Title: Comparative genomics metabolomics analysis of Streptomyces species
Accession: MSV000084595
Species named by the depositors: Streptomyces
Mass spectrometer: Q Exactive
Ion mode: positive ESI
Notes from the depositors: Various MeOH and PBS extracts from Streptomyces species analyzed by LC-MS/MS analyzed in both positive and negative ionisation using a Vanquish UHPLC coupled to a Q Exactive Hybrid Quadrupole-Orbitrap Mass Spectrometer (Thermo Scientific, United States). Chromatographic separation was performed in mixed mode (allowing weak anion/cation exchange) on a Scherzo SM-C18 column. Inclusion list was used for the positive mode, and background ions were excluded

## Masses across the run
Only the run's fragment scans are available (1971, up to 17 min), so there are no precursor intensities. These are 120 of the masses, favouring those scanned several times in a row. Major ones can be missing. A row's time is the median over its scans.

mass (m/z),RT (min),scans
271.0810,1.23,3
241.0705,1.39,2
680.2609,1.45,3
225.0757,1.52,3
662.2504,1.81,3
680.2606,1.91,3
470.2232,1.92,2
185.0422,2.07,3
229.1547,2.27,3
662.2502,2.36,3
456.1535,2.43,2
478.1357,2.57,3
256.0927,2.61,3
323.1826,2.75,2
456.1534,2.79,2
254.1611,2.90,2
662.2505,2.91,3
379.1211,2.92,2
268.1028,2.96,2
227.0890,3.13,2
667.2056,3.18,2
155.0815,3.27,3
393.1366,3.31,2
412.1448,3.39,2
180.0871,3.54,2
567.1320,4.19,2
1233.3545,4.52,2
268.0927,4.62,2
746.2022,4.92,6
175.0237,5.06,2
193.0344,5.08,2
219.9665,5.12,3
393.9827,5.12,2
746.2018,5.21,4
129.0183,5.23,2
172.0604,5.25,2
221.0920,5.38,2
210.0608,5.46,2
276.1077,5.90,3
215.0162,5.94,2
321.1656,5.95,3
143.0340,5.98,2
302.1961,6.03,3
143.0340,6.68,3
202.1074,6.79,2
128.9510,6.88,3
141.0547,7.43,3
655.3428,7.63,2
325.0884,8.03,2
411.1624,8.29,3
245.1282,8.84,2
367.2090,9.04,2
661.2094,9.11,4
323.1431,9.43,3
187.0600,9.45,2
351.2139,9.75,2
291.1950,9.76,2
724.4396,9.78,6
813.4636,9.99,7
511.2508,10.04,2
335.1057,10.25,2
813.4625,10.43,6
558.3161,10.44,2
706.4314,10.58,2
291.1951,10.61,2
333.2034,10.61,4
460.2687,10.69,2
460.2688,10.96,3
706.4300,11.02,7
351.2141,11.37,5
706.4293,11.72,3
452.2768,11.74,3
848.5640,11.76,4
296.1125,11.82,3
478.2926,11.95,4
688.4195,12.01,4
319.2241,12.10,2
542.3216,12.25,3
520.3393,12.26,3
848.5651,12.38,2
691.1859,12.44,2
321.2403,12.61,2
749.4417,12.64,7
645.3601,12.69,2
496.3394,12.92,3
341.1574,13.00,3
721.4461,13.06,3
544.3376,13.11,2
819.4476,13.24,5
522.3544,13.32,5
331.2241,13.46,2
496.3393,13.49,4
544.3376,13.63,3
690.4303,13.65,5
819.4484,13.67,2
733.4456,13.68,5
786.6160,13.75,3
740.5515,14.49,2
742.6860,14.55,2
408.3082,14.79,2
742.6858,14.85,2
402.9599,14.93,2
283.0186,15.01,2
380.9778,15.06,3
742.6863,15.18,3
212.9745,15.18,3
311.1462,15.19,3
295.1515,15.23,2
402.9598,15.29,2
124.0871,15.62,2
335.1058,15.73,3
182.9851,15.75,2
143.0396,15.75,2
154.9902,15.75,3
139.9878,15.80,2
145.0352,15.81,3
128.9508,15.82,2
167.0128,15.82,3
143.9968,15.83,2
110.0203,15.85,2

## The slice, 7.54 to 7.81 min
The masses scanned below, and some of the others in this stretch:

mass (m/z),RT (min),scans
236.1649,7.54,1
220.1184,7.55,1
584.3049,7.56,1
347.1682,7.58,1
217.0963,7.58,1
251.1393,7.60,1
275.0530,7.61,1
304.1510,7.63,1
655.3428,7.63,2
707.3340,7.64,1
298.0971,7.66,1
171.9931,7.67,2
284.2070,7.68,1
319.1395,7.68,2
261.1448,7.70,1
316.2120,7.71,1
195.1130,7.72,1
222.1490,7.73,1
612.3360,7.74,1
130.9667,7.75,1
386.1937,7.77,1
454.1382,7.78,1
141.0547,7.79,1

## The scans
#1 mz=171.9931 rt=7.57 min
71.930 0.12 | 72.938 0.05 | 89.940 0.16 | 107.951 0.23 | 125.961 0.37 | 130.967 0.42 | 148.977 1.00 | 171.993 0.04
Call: Likely inorganic or metal-containing ion. (p = 0.80)

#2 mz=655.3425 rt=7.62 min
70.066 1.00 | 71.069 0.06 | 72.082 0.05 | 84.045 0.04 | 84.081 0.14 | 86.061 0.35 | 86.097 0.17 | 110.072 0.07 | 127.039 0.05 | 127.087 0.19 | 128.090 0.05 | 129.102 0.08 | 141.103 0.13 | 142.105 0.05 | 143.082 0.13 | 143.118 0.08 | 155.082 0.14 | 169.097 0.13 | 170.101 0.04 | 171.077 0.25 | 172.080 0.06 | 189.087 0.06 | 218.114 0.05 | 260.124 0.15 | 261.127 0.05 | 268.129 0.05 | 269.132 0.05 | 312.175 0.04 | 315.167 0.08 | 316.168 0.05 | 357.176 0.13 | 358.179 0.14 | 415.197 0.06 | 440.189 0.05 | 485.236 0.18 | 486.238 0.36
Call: Small ions: 171.077 C7H11N2O3+, 155.082 C7H11N2O2+, 143.118 C7H15N2O+, 143.082 C6H11N2O2+, 141.103 C7H13N2O+, 129.102 C6H13N2O+, 127.087 C6H11N2O+, 110.072 C5H8N3+, 86.097 C5H12N+, 86.061 C4H8NO+, 84.081 C5H10N+.

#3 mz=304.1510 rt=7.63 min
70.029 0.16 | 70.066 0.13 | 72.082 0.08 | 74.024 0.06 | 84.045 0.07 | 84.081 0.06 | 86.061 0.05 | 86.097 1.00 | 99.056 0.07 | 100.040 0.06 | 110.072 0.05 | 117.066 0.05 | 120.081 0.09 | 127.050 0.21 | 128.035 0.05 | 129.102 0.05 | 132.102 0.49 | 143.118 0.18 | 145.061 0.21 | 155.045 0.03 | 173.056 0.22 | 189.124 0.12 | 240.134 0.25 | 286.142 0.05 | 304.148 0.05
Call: C12H22N3O6+; most likely C12H21N3O6 as [M+H]+. No structure assigned. (p = 0.97). Likely class: Polypeptides.
Peak formulas, by exact mass:
- 304.148 C12H22N3O6+ precursor
- 286.142 C12H20N3O5+ loss of H2O
- 240.134 C11H18N3O3+ loss of CH2O2 + H2O
- 189.124 C8H17N2O3+
- 173.056 C6H9N2O4+
- 145.061 C5H9N2O3+
- 143.118 C7H15N2O+
- 132.102 C6H14NO2+
- 129.102 C6H13N2O+
- 128.035 C5H6NO3+
- 127.050 C5H7N2O2+
- 120.081 C8H10N+
- 117.066 C4H9N2O2+
- 110.072 C5H8N3+
- 100.040 C4H6NO2+
- 99.056 C4H7N2O+
- 86.097 C5H12N+
- 86.061 C4H8NO+
- 84.081 C5H10N+
- 84.045 C4H6NO+
- 74.024 C2H4NO2+
- 72.082 C4H10N+
- 70.066 C4H8N+
- 70.029 C3H4NO+
Candidates for C12H21N3O6 [M+H]+, with the chance of each:
- Asp-Gly-Leu, CC(C)CC(NC(=O)CNC(=O)C(N)CC(=O)O)C(=O)O (16%)
- Asp-Gly-Ile, CCC(C)C(NC(=O)CNC(=O)C(N)CC(=O)O)C(=O)O (9%)
- something else (75%)

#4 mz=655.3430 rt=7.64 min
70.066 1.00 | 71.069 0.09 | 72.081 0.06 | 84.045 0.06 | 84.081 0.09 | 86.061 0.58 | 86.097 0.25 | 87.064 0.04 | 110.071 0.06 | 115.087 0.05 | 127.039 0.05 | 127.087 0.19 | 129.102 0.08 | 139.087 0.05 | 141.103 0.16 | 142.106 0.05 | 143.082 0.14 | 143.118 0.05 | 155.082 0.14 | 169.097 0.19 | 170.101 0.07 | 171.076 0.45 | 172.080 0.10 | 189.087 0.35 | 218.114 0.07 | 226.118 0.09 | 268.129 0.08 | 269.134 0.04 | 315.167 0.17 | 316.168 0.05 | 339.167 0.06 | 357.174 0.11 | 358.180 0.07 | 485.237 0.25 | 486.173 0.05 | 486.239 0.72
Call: Small ions: 171.076 C7H11N2O3+, 155.082 C7H11N2O2+, 143.082 C6H11N2O2+, 141.103 C7H13N2O+, 139.087 C7H11N2O+, 129.102 C6H13N2O+, 127.087 C6H11N2O+, 127.039 C6H7O3+, 115.087 C5H11N2O+, 110.071 C5H8N3+, 86.097 C5H12N+, 86.061 C4H8NO+, 84.081 C5H10N+, 72.081 C4H10N+.

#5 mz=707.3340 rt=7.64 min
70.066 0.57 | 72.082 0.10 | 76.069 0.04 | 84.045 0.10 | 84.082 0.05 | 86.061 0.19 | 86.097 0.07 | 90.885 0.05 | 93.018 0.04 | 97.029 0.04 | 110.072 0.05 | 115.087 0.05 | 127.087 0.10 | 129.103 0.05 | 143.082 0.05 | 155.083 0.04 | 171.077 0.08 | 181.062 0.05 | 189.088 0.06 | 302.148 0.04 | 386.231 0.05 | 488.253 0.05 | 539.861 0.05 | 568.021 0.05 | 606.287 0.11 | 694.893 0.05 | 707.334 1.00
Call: Small ions: 171.077 C7H11N2O3+, 143.082 C6H11N2O2+, 129.103 C6H13N2O+, 127.087 C6H11N2O+, 115.087 C5H11N2O+, 110.072 C5H8N3+, 84.045 C4H6NO+, 70.066 C4H8N+.

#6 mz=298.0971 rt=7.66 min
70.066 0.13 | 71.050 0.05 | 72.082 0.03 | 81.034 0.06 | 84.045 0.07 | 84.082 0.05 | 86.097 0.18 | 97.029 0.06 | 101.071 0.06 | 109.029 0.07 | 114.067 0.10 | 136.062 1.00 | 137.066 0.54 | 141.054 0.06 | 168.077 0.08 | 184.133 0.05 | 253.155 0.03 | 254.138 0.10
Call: [M+H]+ of C11H15N5O3S; best candidate, uncertain: 5'-methylthioadenosine, CSCC1OC(n2cnc3c(N)ncnc32)C(O)C1O. (p = 0.56).
Peak formulas, by exact mass:
- 168.077 C7H10N3O2+
- 141.054 C7H9O3+
- 136.062 C5H6N5+
- 114.067 C4H8N3O+
- 109.029 C6H5O2+
- 101.071 C4H9N2O+
- 97.029 C5H5O2+
- 86.097 C5H12N+
- 84.082 C5H10N+
- 84.045 C4H6NO+
- 81.034 C5H5O+
- 71.050 C4H7O+
- 70.066 C4H8N+
Candidates for C11H15N5O3S [M+H]+, with the chance of each:
- 5'-methylthioadenosine, CSCC1OC(n2cnc3c(N)ncnc32)C(O)C1O (56%)
- something else (44%)

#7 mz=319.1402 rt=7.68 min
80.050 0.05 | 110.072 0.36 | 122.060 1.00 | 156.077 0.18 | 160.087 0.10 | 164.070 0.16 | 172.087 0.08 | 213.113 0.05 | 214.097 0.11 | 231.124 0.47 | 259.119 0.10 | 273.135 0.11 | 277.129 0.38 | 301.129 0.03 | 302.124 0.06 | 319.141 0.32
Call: C15H19N4O4+; most likely C15H18N4O4 as [M+H]+. No structure assigned. (p = 0.90). Likely class: Carboxylic acids and derivatives.
Peak formulas, by exact mass:
- 319.141 C15H19N4O4+ precursor
- 277.129 C13H17N4O3+ loss of C2H2O
- 273.135 C14H17N4O2+ loss of CH2O2
- 259.119 C13H15N4O2+ loss of C2H4O2
- 231.124 C12H15N4O+ loss of C3H4O3
- 214.097 C12H12N3O+
- 172.087 C10H10N3+
- 164.070 C9H10NO2+
- 160.087 C9H10N3+
- 156.077 C6H10N3O2+
- 122.060 C7H8NO+
- 110.072 C5H8N3+
- 80.050 C5H6N+
Candidates for C15H18N4O4 [M+H]+, with the chance of each:
- CC(=O)c1cccn1CCC(=O)NC(Cc1cnc[nH]1)C(=O)O (in silico) (17%)
- something else (83%)

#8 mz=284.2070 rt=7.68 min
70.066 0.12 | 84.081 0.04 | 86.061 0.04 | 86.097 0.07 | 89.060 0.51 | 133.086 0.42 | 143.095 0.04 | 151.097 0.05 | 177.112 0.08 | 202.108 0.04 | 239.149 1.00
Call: [M+NH4]+ of C12H26O6; best candidate, uncertain: 3,6,9,12,15-Pentaoxaheptadecan-1-ol, CCOCCOCCOCCOCCOCCO. (p = 0.53). Likely class: Organooxygen compounds.
Peak formulas, by exact mass:
- 239.149 C10H23O6+ loss of C2H7N
- 151.097 C6H15O4+
- 133.086 C6H13O3+
- 89.060 C4H9O2+
Candidates for C12H26O6 [M+NH4]+, with the chance of each:
- 3,6,9,12,15-Pentaoxaheptadecan-1-ol, CCOCCOCCOCCOCCOCCO (53%)
- something else (47%)

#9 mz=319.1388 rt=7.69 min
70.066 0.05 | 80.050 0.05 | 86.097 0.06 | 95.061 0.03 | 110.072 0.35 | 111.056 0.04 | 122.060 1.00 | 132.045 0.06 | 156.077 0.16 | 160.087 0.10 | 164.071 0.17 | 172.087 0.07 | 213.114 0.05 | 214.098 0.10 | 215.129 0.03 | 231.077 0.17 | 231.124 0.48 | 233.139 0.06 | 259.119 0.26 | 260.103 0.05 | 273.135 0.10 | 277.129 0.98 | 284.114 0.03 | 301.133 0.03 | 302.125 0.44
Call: C15H19N4O4+; most likely C15H18N4O4 as [M+H]+. No structure assigned. (p = 0.88). Likely class: Carboxylic acids and derivatives.
Peak formulas, by exact mass:
- 277.129 C13H17N4O3+ loss of C2H2O
- 273.135 C14H17N4O2+ loss of CH2O2
- 260.103 C13H14N3O3+ loss of C2H5NO
- 259.119 C13H15N4O2+ loss of C2H4O2
- 233.139 C12H17N4O+ loss of C3H2O3
- 231.124 C12H15N4O+ loss of C3H4O3
- 231.077 C12H11N2O3+ loss of C3H8N2O
- 214.098 C12H12N3O+
- 213.114 C12H13N4+
- 172.087 C10H10N3+
- 164.071 C9H10NO2+
- 160.087 C9H10N3+
- 156.077 C6H10N3O2+
- 132.045 C8H6NO+
- 122.060 C7H8NO+
- 110.072 C5H8N3+
- 86.097 C5H12N+
- 80.050 C5H6N+
- 70.066 C4H8N+
Candidates for C15H18N4O4 [M+H]+, with the chance of each:
- CC(=O)c1cccn1CCC(=O)NC(Cc1cnc[nH]1)C(=O)O (in silico) (17%)
- something else (83%)

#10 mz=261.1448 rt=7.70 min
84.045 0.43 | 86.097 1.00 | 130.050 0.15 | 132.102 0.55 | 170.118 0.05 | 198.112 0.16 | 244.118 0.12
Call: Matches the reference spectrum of gamma-Glutamylleucine. Formula C11H20N2O5, ion [M+H]+, structure CC(C)CC(N=C(O)CCC(N)C(=O)O)C(=O)O. Stereochemistry is not determined. (Organic acids and derivatives / Carboxylic acids and derivatives).
Peak formulas, by exact mass:
- 244.118 C11H18NO5+ loss of NH3
- 198.112 C10H16NO3+ loss of CH5NO2
- 170.118 C9H16NO2+ loss of C2H5NO3
- 132.102 C6H14NO2+
- 130.050 C5H8NO3+
- 86.097 C5H12N+
- 84.045 C4H6NO+

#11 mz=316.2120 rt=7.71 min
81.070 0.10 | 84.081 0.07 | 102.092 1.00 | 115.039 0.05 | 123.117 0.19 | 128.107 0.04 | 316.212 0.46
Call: C16H30NO5+; most likely C16H29NO5 as [M+H]+. No structure assigned. (p = 0.91). Likely class: Fatty Acyls.
Peak formulas, by exact mass:
- 316.212 C16H30NO5+ precursor
- 123.117 C9H15+
- 115.039 C5H7O3+
- 102.092 C5H12NO+
- 84.081 C5H10N+
- 81.070 C6H9+
Candidates for C16H29NO5 [M+H]+, with the chance of each:
- COC(=O)CCC(=O)OCCN1C(C)(C)CC(O)CC1(C)C (11%)
- CC1(C)CC(OC(=O)CCCC(=O)O)CC(C)(C)N1CCO (in silico) (3%)
- COC(=O)CCC(=O)OC1CC(C)(C)N(CCO)C(C)(C)C1 (in silico) (3%)
- something else (83%)

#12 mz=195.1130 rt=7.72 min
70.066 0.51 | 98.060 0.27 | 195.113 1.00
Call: Composition C10H15N2O2+; not identified further. (p = 1.00).
Peak formulas, by exact mass:
- 195.113 C10H15N2O2+ precursor
- 98.060 C5H8NO+ loss of C5H7NO
- 70.066 C4H8N+

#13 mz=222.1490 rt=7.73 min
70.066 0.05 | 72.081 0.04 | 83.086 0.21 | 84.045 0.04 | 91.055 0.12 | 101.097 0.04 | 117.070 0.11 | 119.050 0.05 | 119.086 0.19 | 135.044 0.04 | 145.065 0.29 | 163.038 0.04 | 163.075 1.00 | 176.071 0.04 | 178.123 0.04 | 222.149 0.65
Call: Composition C13H20NO2+; not identified further. (p = 1.00).
Peak formulas, by exact mass:
- 222.149 C13H20NO2+ precursor
- 163.075 C10H11O2+ loss of C3H9N
- 145.065 C10H9O+
- 119.086 C9H11+
- 119.050 C8H7O+
- 117.070 C9H9+
- 91.055 C7H7+
- 84.045 C4H6NO+
- 83.086 C6H11+
- 72.081 C4H10N+
- 70.066 C4H8N+

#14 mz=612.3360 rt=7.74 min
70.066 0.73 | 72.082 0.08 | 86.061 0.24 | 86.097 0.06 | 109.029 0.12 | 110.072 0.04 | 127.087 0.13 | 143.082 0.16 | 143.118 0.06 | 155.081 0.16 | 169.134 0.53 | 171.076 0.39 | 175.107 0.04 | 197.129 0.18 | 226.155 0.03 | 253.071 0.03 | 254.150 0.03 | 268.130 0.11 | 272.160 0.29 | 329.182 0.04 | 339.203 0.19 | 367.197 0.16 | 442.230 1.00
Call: C27H46N7O9+; most likely C27H45N7O9 as [M+H]+. No structure assigned. (p = 0.95). Likely class: Polypeptides.
Peak formulas, by exact mass:
- 442.230 C19H32N5O7+
- 367.197 C16H31O9+
- 329.182 C13H29O9+
- 272.160 C12H22N3O4+
- 268.130 C12H18N3O4+
- 197.129 C10H17N2O2+
- 175.107 C7H15N2O3+
- 171.076 C7H11N2O3+
- 169.134 C9H17N2O+
- 155.081 C7H11N2O2+
- 143.118 C7H15N2O+
- 143.082 C6H11N2O2+
- 127.087 C6H11N2O+
- 109.029 C6H5O2+
- 86.097 C5H12N+
- 86.061 C4H8NO+
- 72.082 C4H10N+
- 70.066 C4H8N+

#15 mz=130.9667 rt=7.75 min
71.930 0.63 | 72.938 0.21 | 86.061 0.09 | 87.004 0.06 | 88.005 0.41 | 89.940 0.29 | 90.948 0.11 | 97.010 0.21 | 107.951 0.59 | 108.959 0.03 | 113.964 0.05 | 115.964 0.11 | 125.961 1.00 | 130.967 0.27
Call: Likely inorganic or metal-containing ion. (p = 0.80)

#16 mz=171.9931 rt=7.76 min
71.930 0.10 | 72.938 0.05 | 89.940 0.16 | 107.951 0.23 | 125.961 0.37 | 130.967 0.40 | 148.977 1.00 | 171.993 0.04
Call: Likely inorganic or metal-containing ion. (p = 0.80)

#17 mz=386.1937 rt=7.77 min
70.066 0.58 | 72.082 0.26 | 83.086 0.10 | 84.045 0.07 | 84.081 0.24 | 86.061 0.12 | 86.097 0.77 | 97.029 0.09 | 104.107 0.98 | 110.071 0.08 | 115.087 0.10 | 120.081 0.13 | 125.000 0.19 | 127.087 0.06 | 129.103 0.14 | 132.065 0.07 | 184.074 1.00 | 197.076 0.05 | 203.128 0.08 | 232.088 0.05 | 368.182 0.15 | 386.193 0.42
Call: A weak lead: LPC 7:0;O, C15H32NO8P, [M+H]+. (p = 0.71).
Peak formulas, by exact mass:
- 386.193 C15H33NO8P+ precursor
- 203.128 C10H19O4+
- 184.074 C5H15NO4P+
- 132.065 C5H10NO3+
- 125.000 C2H6O4P+
- 120.081 C8H10N+
- 104.107 C5H14NO+
- 97.029 C5H5O2+
- 86.097 C5H12N+
- 86.061 C4H8NO+
- 84.081 C5H10N+
- 84.045 C4H6NO+
- 83.086 C6H11+
- 72.082 C4H10N+
- 70.066 C4H8N+

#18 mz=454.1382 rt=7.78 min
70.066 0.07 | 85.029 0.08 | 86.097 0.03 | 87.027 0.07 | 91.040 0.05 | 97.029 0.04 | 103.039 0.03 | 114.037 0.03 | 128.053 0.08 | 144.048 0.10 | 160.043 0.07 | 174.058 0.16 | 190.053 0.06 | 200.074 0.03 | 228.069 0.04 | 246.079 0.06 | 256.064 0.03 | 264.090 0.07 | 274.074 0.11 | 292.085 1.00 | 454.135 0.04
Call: Small ions: 91.040 C3H7O3+, 85.029 C4H5O2+, 70.066 C4H8N+.

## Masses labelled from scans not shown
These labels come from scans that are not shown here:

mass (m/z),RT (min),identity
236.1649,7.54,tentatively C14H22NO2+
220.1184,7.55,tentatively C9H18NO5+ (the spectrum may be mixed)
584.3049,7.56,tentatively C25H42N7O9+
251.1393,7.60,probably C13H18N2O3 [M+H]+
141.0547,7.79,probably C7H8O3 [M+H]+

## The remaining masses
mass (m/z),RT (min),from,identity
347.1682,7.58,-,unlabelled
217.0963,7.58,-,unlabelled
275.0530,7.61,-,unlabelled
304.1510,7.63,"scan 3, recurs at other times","probably C12H21N3O6 [M+H]+ (perhaps background, or a peak's tail)"
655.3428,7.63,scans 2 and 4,unlabelled
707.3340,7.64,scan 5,unlabelled
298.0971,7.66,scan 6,"tentatively 5'-methylthioadenosine, C11H15N5O3S [M+H]+"
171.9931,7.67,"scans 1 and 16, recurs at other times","probably an inorganic or metal-containing ion (perhaps background, or a peak's tail)"
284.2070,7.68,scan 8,"tentatively 3,6,9,12,15-Pentaoxaheptadecan-1-ol, C12H26O6 [M+NH4]+, usually a lab contaminant"
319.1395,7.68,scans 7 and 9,probably C15H18N4O4 [M+H]+
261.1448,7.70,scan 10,"putatively gamma-Glutamylleucine or an isomer, C11H20N2O5 [M+H]+"
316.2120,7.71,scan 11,probably C16H29NO5 [M+H]+
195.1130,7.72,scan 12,C10H15N2O2+
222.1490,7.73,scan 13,C13H20NO2+
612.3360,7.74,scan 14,probably C27H45N7O9 [M+H]+
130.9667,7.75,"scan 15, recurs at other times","probably an inorganic or metal-containing ion (perhaps background, or a peak's tail)"
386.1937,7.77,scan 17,"tentatively LPC 7:0;O, C15H32NO8P [M+H]+"
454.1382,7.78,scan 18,unlabelled